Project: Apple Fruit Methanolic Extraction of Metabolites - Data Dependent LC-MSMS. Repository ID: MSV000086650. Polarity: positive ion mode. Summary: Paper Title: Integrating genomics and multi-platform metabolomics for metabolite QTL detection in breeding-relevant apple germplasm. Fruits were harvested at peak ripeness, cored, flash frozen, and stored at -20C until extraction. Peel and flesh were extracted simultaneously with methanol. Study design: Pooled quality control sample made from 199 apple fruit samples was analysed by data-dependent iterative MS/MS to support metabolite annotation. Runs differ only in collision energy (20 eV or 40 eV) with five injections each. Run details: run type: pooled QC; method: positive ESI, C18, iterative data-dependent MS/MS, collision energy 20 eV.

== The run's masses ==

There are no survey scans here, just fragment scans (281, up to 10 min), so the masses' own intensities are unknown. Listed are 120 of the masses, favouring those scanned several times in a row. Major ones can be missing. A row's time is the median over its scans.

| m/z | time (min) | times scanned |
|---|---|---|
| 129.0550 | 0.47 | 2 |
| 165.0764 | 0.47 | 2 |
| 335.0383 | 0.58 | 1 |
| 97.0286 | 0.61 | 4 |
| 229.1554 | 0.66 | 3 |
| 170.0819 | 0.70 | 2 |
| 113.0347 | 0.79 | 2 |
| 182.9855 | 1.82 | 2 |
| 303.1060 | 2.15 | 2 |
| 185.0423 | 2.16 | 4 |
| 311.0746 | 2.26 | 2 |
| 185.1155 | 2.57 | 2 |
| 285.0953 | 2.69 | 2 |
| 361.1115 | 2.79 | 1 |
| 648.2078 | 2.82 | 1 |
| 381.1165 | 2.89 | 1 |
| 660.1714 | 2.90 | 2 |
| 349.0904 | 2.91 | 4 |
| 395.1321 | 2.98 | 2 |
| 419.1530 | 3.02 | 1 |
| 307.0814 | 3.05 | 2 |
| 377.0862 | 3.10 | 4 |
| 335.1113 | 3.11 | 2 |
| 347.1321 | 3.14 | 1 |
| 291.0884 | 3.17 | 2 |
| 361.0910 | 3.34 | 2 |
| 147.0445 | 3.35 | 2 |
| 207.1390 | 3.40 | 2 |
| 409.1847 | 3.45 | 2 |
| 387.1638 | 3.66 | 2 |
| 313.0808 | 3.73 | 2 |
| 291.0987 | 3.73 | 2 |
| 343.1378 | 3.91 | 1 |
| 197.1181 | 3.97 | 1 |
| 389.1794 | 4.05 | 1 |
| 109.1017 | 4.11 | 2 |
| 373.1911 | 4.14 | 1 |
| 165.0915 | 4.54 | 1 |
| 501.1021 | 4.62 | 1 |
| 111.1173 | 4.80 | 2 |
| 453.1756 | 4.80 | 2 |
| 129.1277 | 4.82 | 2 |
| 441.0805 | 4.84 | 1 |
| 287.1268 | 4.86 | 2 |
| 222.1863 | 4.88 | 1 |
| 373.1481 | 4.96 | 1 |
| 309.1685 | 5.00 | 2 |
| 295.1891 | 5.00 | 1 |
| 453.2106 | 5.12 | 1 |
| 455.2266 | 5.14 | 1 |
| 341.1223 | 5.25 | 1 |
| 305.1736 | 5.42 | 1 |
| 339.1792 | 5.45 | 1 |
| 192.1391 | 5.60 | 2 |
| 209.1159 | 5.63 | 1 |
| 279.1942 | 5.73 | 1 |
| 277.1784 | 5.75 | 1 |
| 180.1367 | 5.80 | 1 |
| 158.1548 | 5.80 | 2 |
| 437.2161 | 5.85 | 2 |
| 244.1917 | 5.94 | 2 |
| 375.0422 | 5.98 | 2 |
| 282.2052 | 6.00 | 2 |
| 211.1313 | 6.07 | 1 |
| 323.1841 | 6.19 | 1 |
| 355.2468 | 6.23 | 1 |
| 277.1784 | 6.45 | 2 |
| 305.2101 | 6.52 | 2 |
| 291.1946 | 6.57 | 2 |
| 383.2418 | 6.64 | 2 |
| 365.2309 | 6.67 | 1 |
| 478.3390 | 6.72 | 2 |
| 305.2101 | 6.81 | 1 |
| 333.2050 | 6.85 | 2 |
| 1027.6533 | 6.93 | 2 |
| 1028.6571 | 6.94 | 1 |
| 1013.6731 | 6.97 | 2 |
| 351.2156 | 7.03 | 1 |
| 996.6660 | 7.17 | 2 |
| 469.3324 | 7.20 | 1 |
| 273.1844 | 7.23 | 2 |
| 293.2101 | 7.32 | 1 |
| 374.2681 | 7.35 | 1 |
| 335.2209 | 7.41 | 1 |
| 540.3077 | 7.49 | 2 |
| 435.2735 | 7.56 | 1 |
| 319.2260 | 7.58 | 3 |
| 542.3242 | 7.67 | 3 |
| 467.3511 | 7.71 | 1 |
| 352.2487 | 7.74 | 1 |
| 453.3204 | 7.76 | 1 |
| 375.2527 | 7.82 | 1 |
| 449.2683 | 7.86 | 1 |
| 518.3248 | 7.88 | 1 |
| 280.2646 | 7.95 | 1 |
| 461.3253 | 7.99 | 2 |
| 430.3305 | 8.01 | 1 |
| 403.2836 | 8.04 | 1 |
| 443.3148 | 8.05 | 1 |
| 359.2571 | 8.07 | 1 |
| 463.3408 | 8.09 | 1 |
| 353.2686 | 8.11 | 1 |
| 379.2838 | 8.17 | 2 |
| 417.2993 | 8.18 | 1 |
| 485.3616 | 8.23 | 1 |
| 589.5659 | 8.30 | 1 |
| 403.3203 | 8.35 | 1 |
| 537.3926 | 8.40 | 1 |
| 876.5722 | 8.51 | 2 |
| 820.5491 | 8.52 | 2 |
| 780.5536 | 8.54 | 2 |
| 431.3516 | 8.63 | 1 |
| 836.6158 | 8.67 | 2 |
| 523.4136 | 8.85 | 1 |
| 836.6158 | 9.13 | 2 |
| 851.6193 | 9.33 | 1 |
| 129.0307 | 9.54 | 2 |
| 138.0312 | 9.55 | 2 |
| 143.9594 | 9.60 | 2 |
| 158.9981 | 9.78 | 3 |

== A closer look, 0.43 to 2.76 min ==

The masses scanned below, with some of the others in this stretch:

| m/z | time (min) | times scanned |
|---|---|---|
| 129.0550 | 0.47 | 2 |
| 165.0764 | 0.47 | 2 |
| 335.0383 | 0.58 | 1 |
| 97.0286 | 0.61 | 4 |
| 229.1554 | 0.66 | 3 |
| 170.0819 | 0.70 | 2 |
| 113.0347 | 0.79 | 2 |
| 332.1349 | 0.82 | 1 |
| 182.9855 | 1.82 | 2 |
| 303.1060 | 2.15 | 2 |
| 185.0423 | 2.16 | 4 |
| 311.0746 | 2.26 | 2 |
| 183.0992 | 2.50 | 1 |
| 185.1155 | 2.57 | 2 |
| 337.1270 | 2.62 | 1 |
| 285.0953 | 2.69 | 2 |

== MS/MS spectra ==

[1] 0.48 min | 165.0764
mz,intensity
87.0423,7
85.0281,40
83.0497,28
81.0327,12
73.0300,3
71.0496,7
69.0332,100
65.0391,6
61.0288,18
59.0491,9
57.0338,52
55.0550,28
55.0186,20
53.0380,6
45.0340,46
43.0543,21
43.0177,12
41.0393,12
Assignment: Composition C6H13O5+; not identified further. Likely class: Organooxygen compounds.
Candidates, with the chance of each: 2-[(1R)-1,2-dihydroxyethyl]oxolane-3,4-diol, OCC(O)C1OCC(O)C1O as [M+H]+: 6%; 3,4,5-trihydroxy-2-(hydroxymethyl)pentanal, O=CC(CO)C(O)C(O)CO as [M+H]+: 6%; 1,5-anhydro-glucitol, OCC1OCC(O)C(O)C1O as [M+H]+: 4%; Arabino-2-deoxyhexose, OCC1OC(O)CC(O)C1O as [M+H]+: 4%; Mannitol, OCC(O)C(O)C(O)C(O)CO as [M+H-H2O]+: 3%; other: 77%
Fragment ions: 85.0281: C4H5O2+; 83.0497: C5H7O+; 71.0496: C4H7O+; 69.0332: C4H5O+; 65.0391: C5H5+; 61.0288: C2H5O2+; 59.0491: C3H7O+; 57.0338: C3H5O+; 55.0550: C4H7+; 55.0186: C3H3O+; 53.0380: C4H5+; 45.0340: C2H5O+; 43.0543: C3H7+; 43.0177: C2H3O+; 41.0393: C3H5+

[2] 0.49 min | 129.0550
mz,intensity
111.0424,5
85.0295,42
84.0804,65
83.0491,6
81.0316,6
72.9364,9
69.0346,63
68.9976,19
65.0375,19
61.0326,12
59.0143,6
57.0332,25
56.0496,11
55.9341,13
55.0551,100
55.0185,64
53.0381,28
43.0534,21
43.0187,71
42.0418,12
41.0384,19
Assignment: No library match. No confident formula. Precursor loses C2H4O2 to 69.0346, CH2O2 + H2O to 65.0375, C2H2O3 to 55.0551, C3H2O3 to 43.0534. Small ions: 85.0295 C4H5O2+, 69.0346 C4H5O+, 57.0332 C3H5O+, 56.0496 C3H6N+, 55.0551 C4H7+, 55.0185 C3H3O+, 53.0381 C4H5+, 43.0534 C3H7+, 43.0187 C2H3O+, 41.0384 C3H5+.

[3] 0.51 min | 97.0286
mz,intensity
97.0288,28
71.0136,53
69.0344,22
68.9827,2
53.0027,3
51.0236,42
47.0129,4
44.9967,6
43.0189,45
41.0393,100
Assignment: Composition C5H5O2+; not identified further.
Fragment ions: 97.0288: precursor; 71.0136: C3H3O2+; 69.0344: C4H5O+; 51.0236: C4H3+; 47.0129: CH3O2+; 44.9967: CHO2+; 43.0189: C2H3O+; 41.0393: C3H5+

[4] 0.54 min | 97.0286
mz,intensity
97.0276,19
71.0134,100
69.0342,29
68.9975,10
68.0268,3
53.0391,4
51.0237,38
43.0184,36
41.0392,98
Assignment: Likely formula C5H4O2 ([M+H]+, ion C5H5O2+).
Candidates for C5H4O2 [M+H]+, with the chance of each: 4-Pyrone, O=c1ccocc1: 19%; 2,7-dioxabicyclo[4.1.0]hepta-3,5-diene, C1=COC2OC2=C1: 5%; C#CC(=O)C=CO (in silico): 4%; other: 72%
Fragment ions: 97.0276: precursor; 71.0134: C3H3O2+; 69.0342: C4H5O+; 68.9975: C3HO2+; 51.0237: C4H3+; 43.0184: C2H3O+; 41.0392: C3H5+

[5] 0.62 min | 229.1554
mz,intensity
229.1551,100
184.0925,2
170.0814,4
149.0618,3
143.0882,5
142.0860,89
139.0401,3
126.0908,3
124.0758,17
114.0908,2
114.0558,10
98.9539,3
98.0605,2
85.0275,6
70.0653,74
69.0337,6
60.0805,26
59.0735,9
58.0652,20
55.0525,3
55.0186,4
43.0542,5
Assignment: [M]+ of C11H21N2O3; best candidate, uncertain: Tmap, CC(C(=O)N1CCCC1C(=O)[O-])[N+](C)(C)C.
Candidates for C11H20N2O3 [M]+, with the chance of each: Tmap, CC(C(=O)N1CCCC1C(=O)[O-])[N+](C)(C)C: 69%; other: 31%
Fragment ions: 229.1551: precursor; 170.0814: C8H12NO3+; 142.0860: C7H12NO2+; 124.0758: C7H10NO+; 114.0558: C5H8NO2+; 70.0653: C4H8N+; 69.0337: C4H5O+; 60.0805: C3H10N+; 58.0652: C3H8N+; 55.0186: C3H3O+; 43.0542: C3H7+

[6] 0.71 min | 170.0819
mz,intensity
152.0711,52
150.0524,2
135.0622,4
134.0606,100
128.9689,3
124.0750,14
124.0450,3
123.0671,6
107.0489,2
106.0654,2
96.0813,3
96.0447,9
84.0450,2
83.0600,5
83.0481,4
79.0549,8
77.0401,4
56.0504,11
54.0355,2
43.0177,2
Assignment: [M+H]+, C8H11NO3, C(O)c1c(CO)cnc(C)c1O, pyridoxine [level 2].
Fragment ions: 152.0711: C8H10NO2+; 134.0606: C8H8NO+; 124.0750: C7H10NO+; 106.0654: C7H8N+; 96.0813: C6H10N+; 79.0549: C6H7+

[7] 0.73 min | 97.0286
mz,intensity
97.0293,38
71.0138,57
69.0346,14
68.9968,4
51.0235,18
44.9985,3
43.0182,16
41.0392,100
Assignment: Composition C5H5O2+; not identified further.
Fragment ions: 97.0293: precursor; 71.0138: C3H3O2+; 69.0346: C4H5O+; 51.0235: C4H3+; 43.0182: C2H3O+; 41.0392: C3H5+

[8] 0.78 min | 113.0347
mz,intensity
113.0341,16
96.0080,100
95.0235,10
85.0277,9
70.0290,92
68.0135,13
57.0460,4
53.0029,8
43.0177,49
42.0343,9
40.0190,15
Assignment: C4H4N2O2, seen as [M+H]+. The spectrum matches Uracil, Oc1ccnc(O)n1 (MSI level 2).
Fragment ions: 113.0341: precursor; 96.0080: C4H2NO2+; 95.0235: C4H3N2O+; 70.0290: C3H4NO+; 68.0135: C3H2NO+; 53.0029: C3HO+; 43.0177: C2H3O+; 42.0343: C2H4N+; 40.0190: C2H2N+

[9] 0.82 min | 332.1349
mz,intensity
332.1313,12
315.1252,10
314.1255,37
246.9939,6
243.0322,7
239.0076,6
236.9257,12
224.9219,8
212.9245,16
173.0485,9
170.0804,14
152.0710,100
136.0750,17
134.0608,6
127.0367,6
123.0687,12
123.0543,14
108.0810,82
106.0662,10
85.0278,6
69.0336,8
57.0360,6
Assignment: [M+H]+ of C14H21NO8; a weak lead is Pyridoxine + O-Hex, Cc1ncc(COC2OC(CO)C(O)C(O)C2O)c(CO)c1O or something close to it. Likely class: Pyridines and derivatives.
Candidates for C14H21NO8 [M+H]+, with the chance of each: Pyridoxine + O-Hex, Cc1ncc(COC2OC(CO)C(O)C(O)C2O)c(CO)c1O: 23%; Cc1ncc(COCC2OC(O)C(O)C(O)C2O)c(CO)c1O: 6%; Cc1ncc(COC2(CO)OC(CO)C(O)C2O)c(CO)c1O: 4%; other: 67%
Fragment ions: 332.1313: precursor; 314.1255: C14H20NO7+; 152.0710: C8H10NO2+; 136.0750: C8H10NO+; 134.0608: C8H8NO+; 123.0687: C7H9NO+•; 108.0810: C7H10N+; 106.0662: C7H8N+; 85.0278: C4H5O2+; 69.0336: C4H5O+

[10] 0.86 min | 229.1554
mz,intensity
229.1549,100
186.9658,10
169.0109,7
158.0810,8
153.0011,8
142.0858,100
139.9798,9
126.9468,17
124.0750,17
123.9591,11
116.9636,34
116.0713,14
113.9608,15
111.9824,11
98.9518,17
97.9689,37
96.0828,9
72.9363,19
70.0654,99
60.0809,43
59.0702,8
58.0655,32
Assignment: Likely formula C11H20N2O3 ([M+H]+, ion C11H21N2O3+).
Fragment ions: 229.1549: precursor; 158.0810: C7H12NO3+; 142.0858: C7H12NO2+; 116.0713: C5H10NO2+; 70.0654: C4H8N+; 60.0809: C3H10N+; 58.0655: C3H8N+

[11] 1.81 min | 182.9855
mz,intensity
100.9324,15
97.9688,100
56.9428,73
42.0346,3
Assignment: Likely iron adduct ion: FeC5H7N2O2+.

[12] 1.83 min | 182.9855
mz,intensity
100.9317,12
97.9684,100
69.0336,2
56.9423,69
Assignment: Likely iron adduct ion: FeC5H7N2O2+.

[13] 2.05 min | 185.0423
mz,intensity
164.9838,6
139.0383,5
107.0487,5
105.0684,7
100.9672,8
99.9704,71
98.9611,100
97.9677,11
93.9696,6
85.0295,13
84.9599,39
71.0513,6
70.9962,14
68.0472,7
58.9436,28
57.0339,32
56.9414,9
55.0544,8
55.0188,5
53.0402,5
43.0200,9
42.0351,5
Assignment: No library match. No confident formula. Small ions: 85.0295 C4H5O2+, 57.0339 C3H5O+, 55.0544 C4H7+, 55.0188 C3H3O+.

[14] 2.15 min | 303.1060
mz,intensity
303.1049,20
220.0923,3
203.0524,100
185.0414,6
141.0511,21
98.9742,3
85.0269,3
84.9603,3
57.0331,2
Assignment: Likely formula C11H20O8 ([M+Na]+, ion C11H20NaO8+).
Fragment ions: 303.1049: precursor; 203.0524: C6H12NaO6+; 185.0414: C6H10NaO5+

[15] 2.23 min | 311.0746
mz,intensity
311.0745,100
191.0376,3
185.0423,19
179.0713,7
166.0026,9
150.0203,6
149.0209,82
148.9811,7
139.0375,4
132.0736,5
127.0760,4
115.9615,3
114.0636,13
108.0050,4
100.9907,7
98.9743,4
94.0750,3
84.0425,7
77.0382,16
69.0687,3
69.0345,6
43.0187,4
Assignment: Likely formula C12H16O8 ([M+Na]+, ion C12H16NaO8+).
Fragment ions: 311.0745: precursor; 185.0423: C6H10NaO5+; 179.0713: C10H11O3+; 149.0209: C6H6NaO3+; 139.0375: C5H8NaO3+; 127.0760: C7H11O2+; 77.0382: C6H5+; 69.0345: C4H5O+; 43.0187: C2H3O+

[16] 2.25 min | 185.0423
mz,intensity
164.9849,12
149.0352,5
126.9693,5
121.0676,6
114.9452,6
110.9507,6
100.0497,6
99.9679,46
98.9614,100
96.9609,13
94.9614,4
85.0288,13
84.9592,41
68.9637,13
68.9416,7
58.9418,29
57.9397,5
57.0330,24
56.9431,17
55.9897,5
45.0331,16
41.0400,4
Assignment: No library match. No confident formula. Small ions: 85.0288 C4H5O2+, 57.0330 C3H5O+, 45.0331 C2H5O+.

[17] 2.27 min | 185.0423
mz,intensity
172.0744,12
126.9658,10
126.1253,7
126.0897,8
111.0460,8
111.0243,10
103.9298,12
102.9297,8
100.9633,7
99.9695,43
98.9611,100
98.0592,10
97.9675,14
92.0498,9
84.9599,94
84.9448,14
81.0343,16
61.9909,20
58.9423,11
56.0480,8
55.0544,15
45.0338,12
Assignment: Tentative composition C6H10NaO5+. This spectrum alone may not be enough to confirm it. Some main peaks are unassigned, so the spectrum may be mixed.

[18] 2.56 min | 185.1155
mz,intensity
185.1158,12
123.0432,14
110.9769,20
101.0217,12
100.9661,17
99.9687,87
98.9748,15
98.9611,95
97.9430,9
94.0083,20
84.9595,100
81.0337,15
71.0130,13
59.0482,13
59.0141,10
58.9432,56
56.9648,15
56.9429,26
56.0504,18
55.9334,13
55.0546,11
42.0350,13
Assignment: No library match. No confident formula.

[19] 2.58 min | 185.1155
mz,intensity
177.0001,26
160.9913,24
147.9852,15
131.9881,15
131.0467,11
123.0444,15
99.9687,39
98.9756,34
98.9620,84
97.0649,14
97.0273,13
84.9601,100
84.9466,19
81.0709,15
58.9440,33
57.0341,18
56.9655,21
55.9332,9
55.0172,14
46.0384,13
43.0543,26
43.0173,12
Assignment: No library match. No confident formula. Small ions: 55.0172 C3H3O+, 43.0543 C3H7+, 43.0173 C2H3O+.

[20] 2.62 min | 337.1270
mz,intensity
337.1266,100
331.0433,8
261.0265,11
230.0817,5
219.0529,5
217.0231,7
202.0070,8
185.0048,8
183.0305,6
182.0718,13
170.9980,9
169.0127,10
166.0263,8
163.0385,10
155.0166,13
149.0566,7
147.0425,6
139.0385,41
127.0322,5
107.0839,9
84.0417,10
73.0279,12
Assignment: Tentative composition C15H22NaO7+.
Fragment ions: 337.1266: precursor; 169.0127: C7H5O5+; 166.0263: C8H6O4+•; 163.0385: C9H7O3+; 147.0425: C7H8NaO2+; 139.0385: C7H7O3+; 73.0279: C3H5O2+

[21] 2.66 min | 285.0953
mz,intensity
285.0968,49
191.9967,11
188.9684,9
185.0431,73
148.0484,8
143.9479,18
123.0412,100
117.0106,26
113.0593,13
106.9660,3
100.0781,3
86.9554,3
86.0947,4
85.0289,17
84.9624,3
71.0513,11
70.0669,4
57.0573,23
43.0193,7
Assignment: Tentative composition C11H18NaO7+.
Fragment ions: 285.0968: precursor; 185.0431: C6H10NaO5+; 123.0412: C5H8NaO2+; 113.0593: C6H9O2+; 85.0289: C4H5O2+

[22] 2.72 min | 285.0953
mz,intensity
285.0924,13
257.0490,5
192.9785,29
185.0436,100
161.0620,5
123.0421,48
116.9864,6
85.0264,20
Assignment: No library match. Ranked ion formulas (unconfirmed): C11H18NaO7+, score 0.20. Precursor loses C6H10O5 to 123.0421.

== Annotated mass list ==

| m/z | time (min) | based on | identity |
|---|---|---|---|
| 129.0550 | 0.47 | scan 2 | no label |
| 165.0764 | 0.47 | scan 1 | C6H13O5+ |
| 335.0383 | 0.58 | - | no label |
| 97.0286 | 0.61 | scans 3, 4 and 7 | probably C5H4O2 [M+H]+ |
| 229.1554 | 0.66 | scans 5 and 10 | tentatively Tmap, C11H21N2O3 [M]+ |
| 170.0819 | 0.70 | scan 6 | putatively pyridoxine, C8H11NO3 [M+H]+ |
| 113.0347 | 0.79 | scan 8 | putatively Uracil, C4H4N2O2 [M+H]+ |
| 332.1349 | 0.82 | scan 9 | tentatively Pyridoxine + O-Hex or an isomer, C14H21NO8 [M+H]+ |
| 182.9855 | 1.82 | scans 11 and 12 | probably an iron adduct ion |
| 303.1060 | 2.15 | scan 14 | probably C11H20O8 [M+Na]+ |
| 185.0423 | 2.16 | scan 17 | tentatively C6H10NaO5+ (the spectrum may be mixed) |
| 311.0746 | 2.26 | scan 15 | probably C12H16O8 [M+Na]+ |
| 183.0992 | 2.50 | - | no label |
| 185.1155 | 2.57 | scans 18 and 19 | no label |
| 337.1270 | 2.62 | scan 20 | tentatively C15H22NaO7+ |
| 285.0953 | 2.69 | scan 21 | tentatively C11H18NaO7+ |